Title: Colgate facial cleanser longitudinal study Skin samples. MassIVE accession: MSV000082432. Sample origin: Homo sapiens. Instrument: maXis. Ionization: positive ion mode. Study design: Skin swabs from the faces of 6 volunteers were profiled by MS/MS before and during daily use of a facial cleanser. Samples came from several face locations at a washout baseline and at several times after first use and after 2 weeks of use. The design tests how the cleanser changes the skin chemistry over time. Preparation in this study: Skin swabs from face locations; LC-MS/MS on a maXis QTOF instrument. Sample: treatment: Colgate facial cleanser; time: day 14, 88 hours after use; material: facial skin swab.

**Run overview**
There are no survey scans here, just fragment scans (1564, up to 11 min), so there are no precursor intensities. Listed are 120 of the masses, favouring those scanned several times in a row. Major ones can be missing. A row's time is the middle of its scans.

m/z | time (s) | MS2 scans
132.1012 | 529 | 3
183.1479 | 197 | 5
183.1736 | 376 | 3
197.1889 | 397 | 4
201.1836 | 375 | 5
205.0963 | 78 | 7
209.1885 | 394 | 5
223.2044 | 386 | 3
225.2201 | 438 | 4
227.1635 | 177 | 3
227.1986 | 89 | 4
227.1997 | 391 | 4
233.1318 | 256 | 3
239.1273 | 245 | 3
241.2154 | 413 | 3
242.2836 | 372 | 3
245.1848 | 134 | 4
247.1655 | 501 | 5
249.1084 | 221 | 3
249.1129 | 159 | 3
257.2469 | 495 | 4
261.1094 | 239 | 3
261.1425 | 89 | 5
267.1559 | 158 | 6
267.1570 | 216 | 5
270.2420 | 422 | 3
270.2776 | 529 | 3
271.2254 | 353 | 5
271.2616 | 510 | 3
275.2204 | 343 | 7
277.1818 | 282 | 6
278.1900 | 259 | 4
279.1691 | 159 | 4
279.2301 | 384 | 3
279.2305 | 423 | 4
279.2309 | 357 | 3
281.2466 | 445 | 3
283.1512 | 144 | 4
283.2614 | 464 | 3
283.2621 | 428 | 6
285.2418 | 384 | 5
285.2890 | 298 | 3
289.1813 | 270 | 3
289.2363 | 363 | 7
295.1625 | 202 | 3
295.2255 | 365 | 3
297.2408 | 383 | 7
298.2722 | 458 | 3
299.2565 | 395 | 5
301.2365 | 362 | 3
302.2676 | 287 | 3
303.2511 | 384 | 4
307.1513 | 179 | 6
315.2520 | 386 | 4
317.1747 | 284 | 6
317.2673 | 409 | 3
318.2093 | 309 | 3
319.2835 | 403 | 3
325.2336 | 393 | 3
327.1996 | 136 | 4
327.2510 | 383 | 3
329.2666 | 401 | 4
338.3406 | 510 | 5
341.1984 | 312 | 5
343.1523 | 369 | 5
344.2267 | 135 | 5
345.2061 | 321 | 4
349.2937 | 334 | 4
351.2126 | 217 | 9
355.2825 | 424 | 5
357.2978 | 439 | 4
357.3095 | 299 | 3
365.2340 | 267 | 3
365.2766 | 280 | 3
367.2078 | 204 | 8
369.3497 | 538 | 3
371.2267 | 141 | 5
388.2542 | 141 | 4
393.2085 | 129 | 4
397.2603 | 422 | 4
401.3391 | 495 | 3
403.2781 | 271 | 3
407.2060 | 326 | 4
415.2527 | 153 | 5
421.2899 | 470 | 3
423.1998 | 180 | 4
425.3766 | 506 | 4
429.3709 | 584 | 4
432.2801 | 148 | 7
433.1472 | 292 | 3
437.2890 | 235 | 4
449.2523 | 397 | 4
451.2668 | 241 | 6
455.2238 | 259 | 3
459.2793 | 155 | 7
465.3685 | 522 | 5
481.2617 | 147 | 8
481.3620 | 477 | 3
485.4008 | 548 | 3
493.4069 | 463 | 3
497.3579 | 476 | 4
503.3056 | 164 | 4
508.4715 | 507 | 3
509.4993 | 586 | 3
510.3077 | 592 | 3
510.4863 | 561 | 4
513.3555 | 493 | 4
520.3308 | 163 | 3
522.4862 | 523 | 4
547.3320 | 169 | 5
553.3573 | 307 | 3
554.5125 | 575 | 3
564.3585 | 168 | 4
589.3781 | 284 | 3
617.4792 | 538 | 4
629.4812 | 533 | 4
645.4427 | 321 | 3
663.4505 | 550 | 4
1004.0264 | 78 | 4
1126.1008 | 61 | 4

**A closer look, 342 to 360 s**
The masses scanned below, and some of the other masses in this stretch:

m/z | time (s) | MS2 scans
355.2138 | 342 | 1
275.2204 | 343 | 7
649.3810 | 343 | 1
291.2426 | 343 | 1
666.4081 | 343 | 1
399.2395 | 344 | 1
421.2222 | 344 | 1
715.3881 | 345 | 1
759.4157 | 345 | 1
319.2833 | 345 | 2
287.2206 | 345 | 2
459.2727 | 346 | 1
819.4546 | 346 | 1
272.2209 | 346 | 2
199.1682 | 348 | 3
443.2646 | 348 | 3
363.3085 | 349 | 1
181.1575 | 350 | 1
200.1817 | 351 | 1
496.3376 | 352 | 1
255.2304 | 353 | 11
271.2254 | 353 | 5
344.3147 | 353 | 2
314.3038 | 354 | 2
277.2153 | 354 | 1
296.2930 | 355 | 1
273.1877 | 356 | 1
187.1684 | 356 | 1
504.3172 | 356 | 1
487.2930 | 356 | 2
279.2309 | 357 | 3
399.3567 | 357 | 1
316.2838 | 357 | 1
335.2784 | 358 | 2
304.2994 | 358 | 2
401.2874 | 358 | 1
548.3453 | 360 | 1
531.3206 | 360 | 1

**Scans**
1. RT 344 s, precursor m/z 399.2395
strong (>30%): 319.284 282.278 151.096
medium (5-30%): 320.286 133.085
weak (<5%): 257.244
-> Likely formula C18H38O7S ([M+H]+, ion C18H39O7S+). Class: Organic sulfuric acids and derivatives. A better scan would help confirm this.
Assigned peaks:
133.085 C6H13O3+
151.096 C6H15O4+
319.284 C18H39O4+
Chance of each structure for C18H38O7S [M+H]+:
40% 2-[2-(2-dodecoxyethoxy)ethoxy]ethyl hydrogen sulfate, CCCCCCCCCCCCOCCOCCOCCOS(=O)(=O)O
60% other

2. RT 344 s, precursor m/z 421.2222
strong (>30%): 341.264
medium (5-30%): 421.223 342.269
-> Appears at about the same time as scan 1, and together they fit one molecule, C18H38O7S, as [M+H]+ there and [M+Na]+ here. Likely 2-[2-(2-dodecoxyethoxy)ethoxy]ethyl hydrogen sulfate, CCCCCCCCCCCCOCCOCCOCCOS(=O)(=O)O or a close isomer (C18H38O7S, [M+Na]+).
Assigned peaks:
341.264 C18H38NaO4+
421.223 C18H38NaO7S+ precursor

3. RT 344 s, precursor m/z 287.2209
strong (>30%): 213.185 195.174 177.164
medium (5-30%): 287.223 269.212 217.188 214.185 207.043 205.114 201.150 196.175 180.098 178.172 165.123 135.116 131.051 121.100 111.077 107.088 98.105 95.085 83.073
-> A weak lead: MG 13:1, C16H30O4, [M+H]+.
Assigned peaks:
95.085 C7H11+
121.100 C9H13+
135.116 C10H15+
177.164 C13H21+
195.174 C13H23O+
213.185 C13H25O2+
269.212 C16H29O3+
287.223 C16H31O4+ precursor

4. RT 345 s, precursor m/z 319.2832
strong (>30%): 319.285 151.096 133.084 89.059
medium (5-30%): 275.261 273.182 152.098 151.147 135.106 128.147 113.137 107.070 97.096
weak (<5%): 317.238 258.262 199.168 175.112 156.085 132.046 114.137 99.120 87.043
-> Likely formula C18H38O4 ([M+H]+, ion C18H39O4+). A better scan would help confirm this.
Assigned peaks:
87.043 C4H7O2+
107.070 C4H11O3+
151.096 C6H15O4+
151.147 C11H19+
319.285 C18H39O4+ precursor
Chance of each structure for C18H38O4 [M+H]+:
14% Triethylene Glycol Monododecyl Ether, CCCCCCCCCCCCOCCOCCOCCO
86% other

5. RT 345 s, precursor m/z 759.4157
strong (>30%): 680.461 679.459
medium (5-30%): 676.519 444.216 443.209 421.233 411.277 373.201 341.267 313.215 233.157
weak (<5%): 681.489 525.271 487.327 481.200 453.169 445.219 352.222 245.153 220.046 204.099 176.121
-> Likely formula C33H68O15S ([M+Na]+, ion C33H68NaO15S+). Another ion of the same compound would help confirm this.
Assigned peaks:
233.157 C12H25O2S+
411.277 C20H43O6S+
443.209 C18H35O12+
487.327 C24H48NaO8+
525.271 C22H46NaO10S+
679.459 C33H68NaO12+

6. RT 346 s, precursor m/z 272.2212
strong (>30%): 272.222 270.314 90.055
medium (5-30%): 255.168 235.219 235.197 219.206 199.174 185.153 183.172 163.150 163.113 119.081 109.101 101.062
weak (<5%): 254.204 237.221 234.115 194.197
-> Likely formula C15H29NO3 ([M+H]+, ion C15H30NO3+). Class: Carboxylic acids and derivatives.
Assigned peaks:
90.055 C3H8NO2+
109.101 C8H13+
185.153 C11H21O2+
272.222 C15H30NO3+ precursor

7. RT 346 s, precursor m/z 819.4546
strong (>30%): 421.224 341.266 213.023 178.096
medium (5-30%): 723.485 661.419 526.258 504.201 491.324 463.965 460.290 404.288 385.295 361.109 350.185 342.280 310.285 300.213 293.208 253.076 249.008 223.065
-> Comes out with scan 2, and the two masses fit one molecule, C18H38O7S, as [M+Na]+ there and [2M+Na]+ here. The ion is then C36H76NaO14S2+.
Assigned peaks:
223.065 C8H15O5S+
723.485 C35H72NaO13+

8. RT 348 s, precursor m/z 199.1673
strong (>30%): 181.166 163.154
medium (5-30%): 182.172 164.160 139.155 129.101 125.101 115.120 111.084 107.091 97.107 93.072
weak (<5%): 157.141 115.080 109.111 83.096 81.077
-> The ion is C12H23O2+. A better scan would help confirm this. Some main peaks are unassigned, so the spectrum may be mixed.

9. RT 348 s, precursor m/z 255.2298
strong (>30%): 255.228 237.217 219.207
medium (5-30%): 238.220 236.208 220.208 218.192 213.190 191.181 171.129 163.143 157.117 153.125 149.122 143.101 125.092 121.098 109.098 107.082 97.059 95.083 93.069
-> Best ion formula, uncertain: C16H31O2+.

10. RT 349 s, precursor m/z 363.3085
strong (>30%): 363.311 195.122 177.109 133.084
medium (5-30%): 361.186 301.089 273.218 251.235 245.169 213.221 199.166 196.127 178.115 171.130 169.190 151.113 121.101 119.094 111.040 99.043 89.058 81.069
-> Likely 3,6,9,12-Tetraoxatetracosan-1-ol, CCCCCCCCCCCCOCCOCCOCCOCCO or a close isomer (C20H42O5, [M+H]+).

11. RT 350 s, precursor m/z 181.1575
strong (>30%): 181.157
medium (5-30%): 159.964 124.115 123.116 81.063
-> Best ion formula, uncertain: C12H21O+. Possibly formed in the source.

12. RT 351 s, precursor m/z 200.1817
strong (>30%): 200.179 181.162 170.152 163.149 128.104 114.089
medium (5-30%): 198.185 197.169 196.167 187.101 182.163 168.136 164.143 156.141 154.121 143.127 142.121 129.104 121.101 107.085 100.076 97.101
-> Formula: undetermined. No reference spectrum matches.

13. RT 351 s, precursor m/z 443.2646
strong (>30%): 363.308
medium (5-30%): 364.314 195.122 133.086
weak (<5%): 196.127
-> Best ion formula, uncertain: C20H43O8S+. A better scan would help confirm this.
Assigned peaks:
133.086 C6H13O3+
195.122 C8H19O5+
363.308 C20H43O5+
Chance of each structure for C20H42O8S [M+H]+:
36% CCCCCCCCCCCCOCCOCCOCCOCCOS(=O)(=O)O
64% other

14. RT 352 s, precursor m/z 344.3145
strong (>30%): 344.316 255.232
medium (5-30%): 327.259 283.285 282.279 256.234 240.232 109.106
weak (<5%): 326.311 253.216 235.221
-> Best ion formula, uncertain: C20H42NO3+. A better scan would help confirm this.
Assigned peaks:
240.232 C15H30NO+
255.232 C16H31O2+
282.279 C18H36NO+
344.316 C20H42NO3+ precursor

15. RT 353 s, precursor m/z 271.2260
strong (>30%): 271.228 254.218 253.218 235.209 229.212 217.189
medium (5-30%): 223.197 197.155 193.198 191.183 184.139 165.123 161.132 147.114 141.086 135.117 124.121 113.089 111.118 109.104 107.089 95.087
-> The ion is C16H31O3+. Some main peaks are unassigned, so the spectrum may be mixed.

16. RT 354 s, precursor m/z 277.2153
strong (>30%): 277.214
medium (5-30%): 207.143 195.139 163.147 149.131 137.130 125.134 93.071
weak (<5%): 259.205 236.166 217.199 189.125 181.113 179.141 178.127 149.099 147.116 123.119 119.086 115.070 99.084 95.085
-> The ion is C18H29O2+.

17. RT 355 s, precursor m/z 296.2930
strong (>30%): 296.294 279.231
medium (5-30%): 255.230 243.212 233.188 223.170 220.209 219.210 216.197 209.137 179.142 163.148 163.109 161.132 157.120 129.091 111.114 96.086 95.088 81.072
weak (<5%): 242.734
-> Best ion formula, uncertain: C19H38NO+. A better scan would help confirm this.

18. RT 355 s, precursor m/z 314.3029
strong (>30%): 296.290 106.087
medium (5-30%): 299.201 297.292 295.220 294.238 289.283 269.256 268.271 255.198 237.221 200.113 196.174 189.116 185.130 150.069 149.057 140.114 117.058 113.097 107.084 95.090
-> The ion is C19H40NO2+. A better scan would help confirm this.

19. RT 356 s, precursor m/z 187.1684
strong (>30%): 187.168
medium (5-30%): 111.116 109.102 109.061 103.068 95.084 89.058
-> Likely formula C11H22O2 ([M+H]+, ion C11H23O2+).
Assigned peaks:
95.084 C7H11+
109.102 C8H13+
111.116 C8H15+
187.168 C11H23O2+ precursor
Chance of each structure for C11H22O2 [M+H]+:
44% 4-Heptenal diethyl acetal, CCC=CCCC(OCC)OCC
7% 3-(5-methoxy-3-methylpentyl)-2,2-dimethyloxirane, COCCC(C)CCC1OC1(C)C
7% 2-butyl-4,4,6-trimethyl-1,3-dioxane, CCCCC1OC(C)CC(C)(C)O1
42% other

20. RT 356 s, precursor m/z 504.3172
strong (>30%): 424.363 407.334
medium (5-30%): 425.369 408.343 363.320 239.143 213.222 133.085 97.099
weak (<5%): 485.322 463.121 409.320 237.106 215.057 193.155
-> Best ion formula, uncertain: C22H50NO9S+.

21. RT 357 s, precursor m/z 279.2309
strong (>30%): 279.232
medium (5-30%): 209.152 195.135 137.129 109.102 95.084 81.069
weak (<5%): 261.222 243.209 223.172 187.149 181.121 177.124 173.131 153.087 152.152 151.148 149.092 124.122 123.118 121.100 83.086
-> The ion is C18H31O2+.
Assigned peaks:
81.069 C6H9+
83.086 C6H11+
95.084 C7H11+
109.102 C8H13+
121.100 C9H13+
151.148 C11H19+
181.121 C11H17O2+
209.152 C13H21O2+
243.209 C18H27+
261.222 C18H29O+
279.232 C18H31O2+ precursor

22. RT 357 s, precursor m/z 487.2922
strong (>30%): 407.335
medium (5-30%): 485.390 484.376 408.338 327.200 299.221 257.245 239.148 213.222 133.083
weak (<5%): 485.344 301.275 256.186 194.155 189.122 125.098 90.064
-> Best ion formula, uncertain: C22H47O9S+.
Assigned peaks:
213.222 C14H29O+
239.148 C10H23O6+
301.275 C18H37O3+
327.200 C14H31O8+
407.335 C22H47O6+
Chance of each structure for C22H46O9S [M+H]+:
38% C12-alkyl-5-ethoxy-sulfate, CCCCCCCCCCCCOCCOCCOCCOCCOCCOS(=O)(=O)O
8% CCCCCCCCOCCCOCCCOCCCOCCCOCCOS(=O)(=O)O
54% other

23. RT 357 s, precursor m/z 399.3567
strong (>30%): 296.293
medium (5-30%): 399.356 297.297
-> Likely pendecamaine, CCCCCCCCCCCCCCCC(=O)NCCC[N+](C)(C)CC(=O)[O-] or a close isomer (C23H46N2O3, [M+H]+). Class: Carboxylic acids and derivatives.
Assigned peaks:
296.293 C19H38NO+
399.356 C23H47N2O3+ precursor

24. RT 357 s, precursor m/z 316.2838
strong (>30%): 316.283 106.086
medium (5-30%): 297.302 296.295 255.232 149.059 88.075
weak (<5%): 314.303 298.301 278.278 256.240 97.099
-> Likely formula C18H37NO3 ([M+H]+, ion C18H38NO3+). Class: Fatty Acyls.
Assigned peaks:
88.075 C4H10NO+
106.086 C4H12NO2+
255.232 C16H31O2+
316.283 C18H38NO3+ precursor
Chance of each structure for C18H37NO3 [M+H]+:
24% N,N-bis(2-hydroxyethyl)tetradecanamide, CCCCCCCCCCCCCC(=O)N(CCO)CCO
3% N-[2-(2-hydroxyethoxy)ethyl]tetradecanamide, CCCCCCCCCCCCCC(=O)NCCOCCO
73% other

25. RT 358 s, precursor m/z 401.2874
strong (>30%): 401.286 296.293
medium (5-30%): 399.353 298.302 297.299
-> Best ion formula, uncertain: C20H42NaO6+. Another ion of the same compound would help confirm this.

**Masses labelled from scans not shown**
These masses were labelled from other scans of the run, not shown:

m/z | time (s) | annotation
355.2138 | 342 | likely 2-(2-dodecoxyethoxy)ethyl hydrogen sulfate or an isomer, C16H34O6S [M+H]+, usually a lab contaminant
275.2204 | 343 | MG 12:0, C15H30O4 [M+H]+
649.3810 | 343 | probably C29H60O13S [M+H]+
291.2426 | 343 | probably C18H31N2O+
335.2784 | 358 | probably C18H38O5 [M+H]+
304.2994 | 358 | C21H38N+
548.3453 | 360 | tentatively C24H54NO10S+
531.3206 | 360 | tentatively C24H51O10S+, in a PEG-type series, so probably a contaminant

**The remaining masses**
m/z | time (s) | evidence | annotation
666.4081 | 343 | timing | probably [M+NH4]+ of the molecule that gives 649.3810 (C29H60O13S)
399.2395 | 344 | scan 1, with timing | probably [M+H]+ of the molecule that gives 421.2222 (C18H38O7S), usually a lab contaminant
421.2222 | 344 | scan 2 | likely 2-[2-(2-dodecoxyethoxy)ethoxy]ethyl hydrogen sulfate or an isomer, C18H38O7S [M+Na]+, usually a lab contaminant
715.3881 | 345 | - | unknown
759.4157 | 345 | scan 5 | probably C33H68O15S [M+Na]+
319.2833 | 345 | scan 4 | probably C18H38O4 [M+H]+
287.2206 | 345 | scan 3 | tentatively MG 13:1, C16H30O4 [M+H]+
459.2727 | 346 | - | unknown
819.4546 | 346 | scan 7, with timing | probably [2M+Na]+ of the molecule that gives 421.2222 (C18H38O7S), usually a lab contaminant
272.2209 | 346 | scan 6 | probably C15H29NO3 [M+H]+
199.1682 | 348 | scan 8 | probably C12H23O2+ (the spectrum may be mixed)
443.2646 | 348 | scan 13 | tentatively C20H43O8S+, in a PEG-type series, so probably a contaminant
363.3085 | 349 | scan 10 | likely 3,6,9,12-Tetraoxatetracosan-1-ol or an isomer, C20H42O5 [M+H]+, usually a lab contaminant
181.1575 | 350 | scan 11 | tentatively C12H21O+
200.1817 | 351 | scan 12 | unknown
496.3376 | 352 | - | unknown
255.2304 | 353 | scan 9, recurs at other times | tentatively C16H31O2+ (perhaps background, or a peak's tail)
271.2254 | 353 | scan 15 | probably C16H31O3+ (the spectrum may be mixed)
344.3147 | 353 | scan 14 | tentatively C20H42NO3+
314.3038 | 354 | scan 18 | probably C19H40NO2+
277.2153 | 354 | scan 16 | probably C18H29O2+
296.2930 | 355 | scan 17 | tentatively C19H38NO+
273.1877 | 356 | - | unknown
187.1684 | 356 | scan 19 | probably C11H22O2 [M+H]+
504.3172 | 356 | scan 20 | tentatively C22H50NO9S+
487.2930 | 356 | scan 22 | tentatively C22H47O9S+, in a PEG-type series, so probably a contaminant
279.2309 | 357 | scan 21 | C18H31O2+
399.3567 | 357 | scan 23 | likely pendecamaine or an isomer, C23H46N2O3 [M+H]+, usually a lab contaminant
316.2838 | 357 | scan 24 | probably C18H37NO3 [M+H]+
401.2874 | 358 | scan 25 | tentatively C20H42NaO6+

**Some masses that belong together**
- At 343 s, 2 masses probably come from one molecule, C29H60O13S: 649.3810 [M+H]+ and 666.4081 [M+NH4]+.
- At 344 s, 3 masses probably come from one molecule, likely 2-[2-(2-dodecoxyethoxy)ethoxy]ethyl hydrogen sulfate or an isomer (C18H38O7S), usually a lab contaminant: 421.2222 [M+Na]+, 399.2395 [M+H]+ and 819.4546 [2M+Na]+.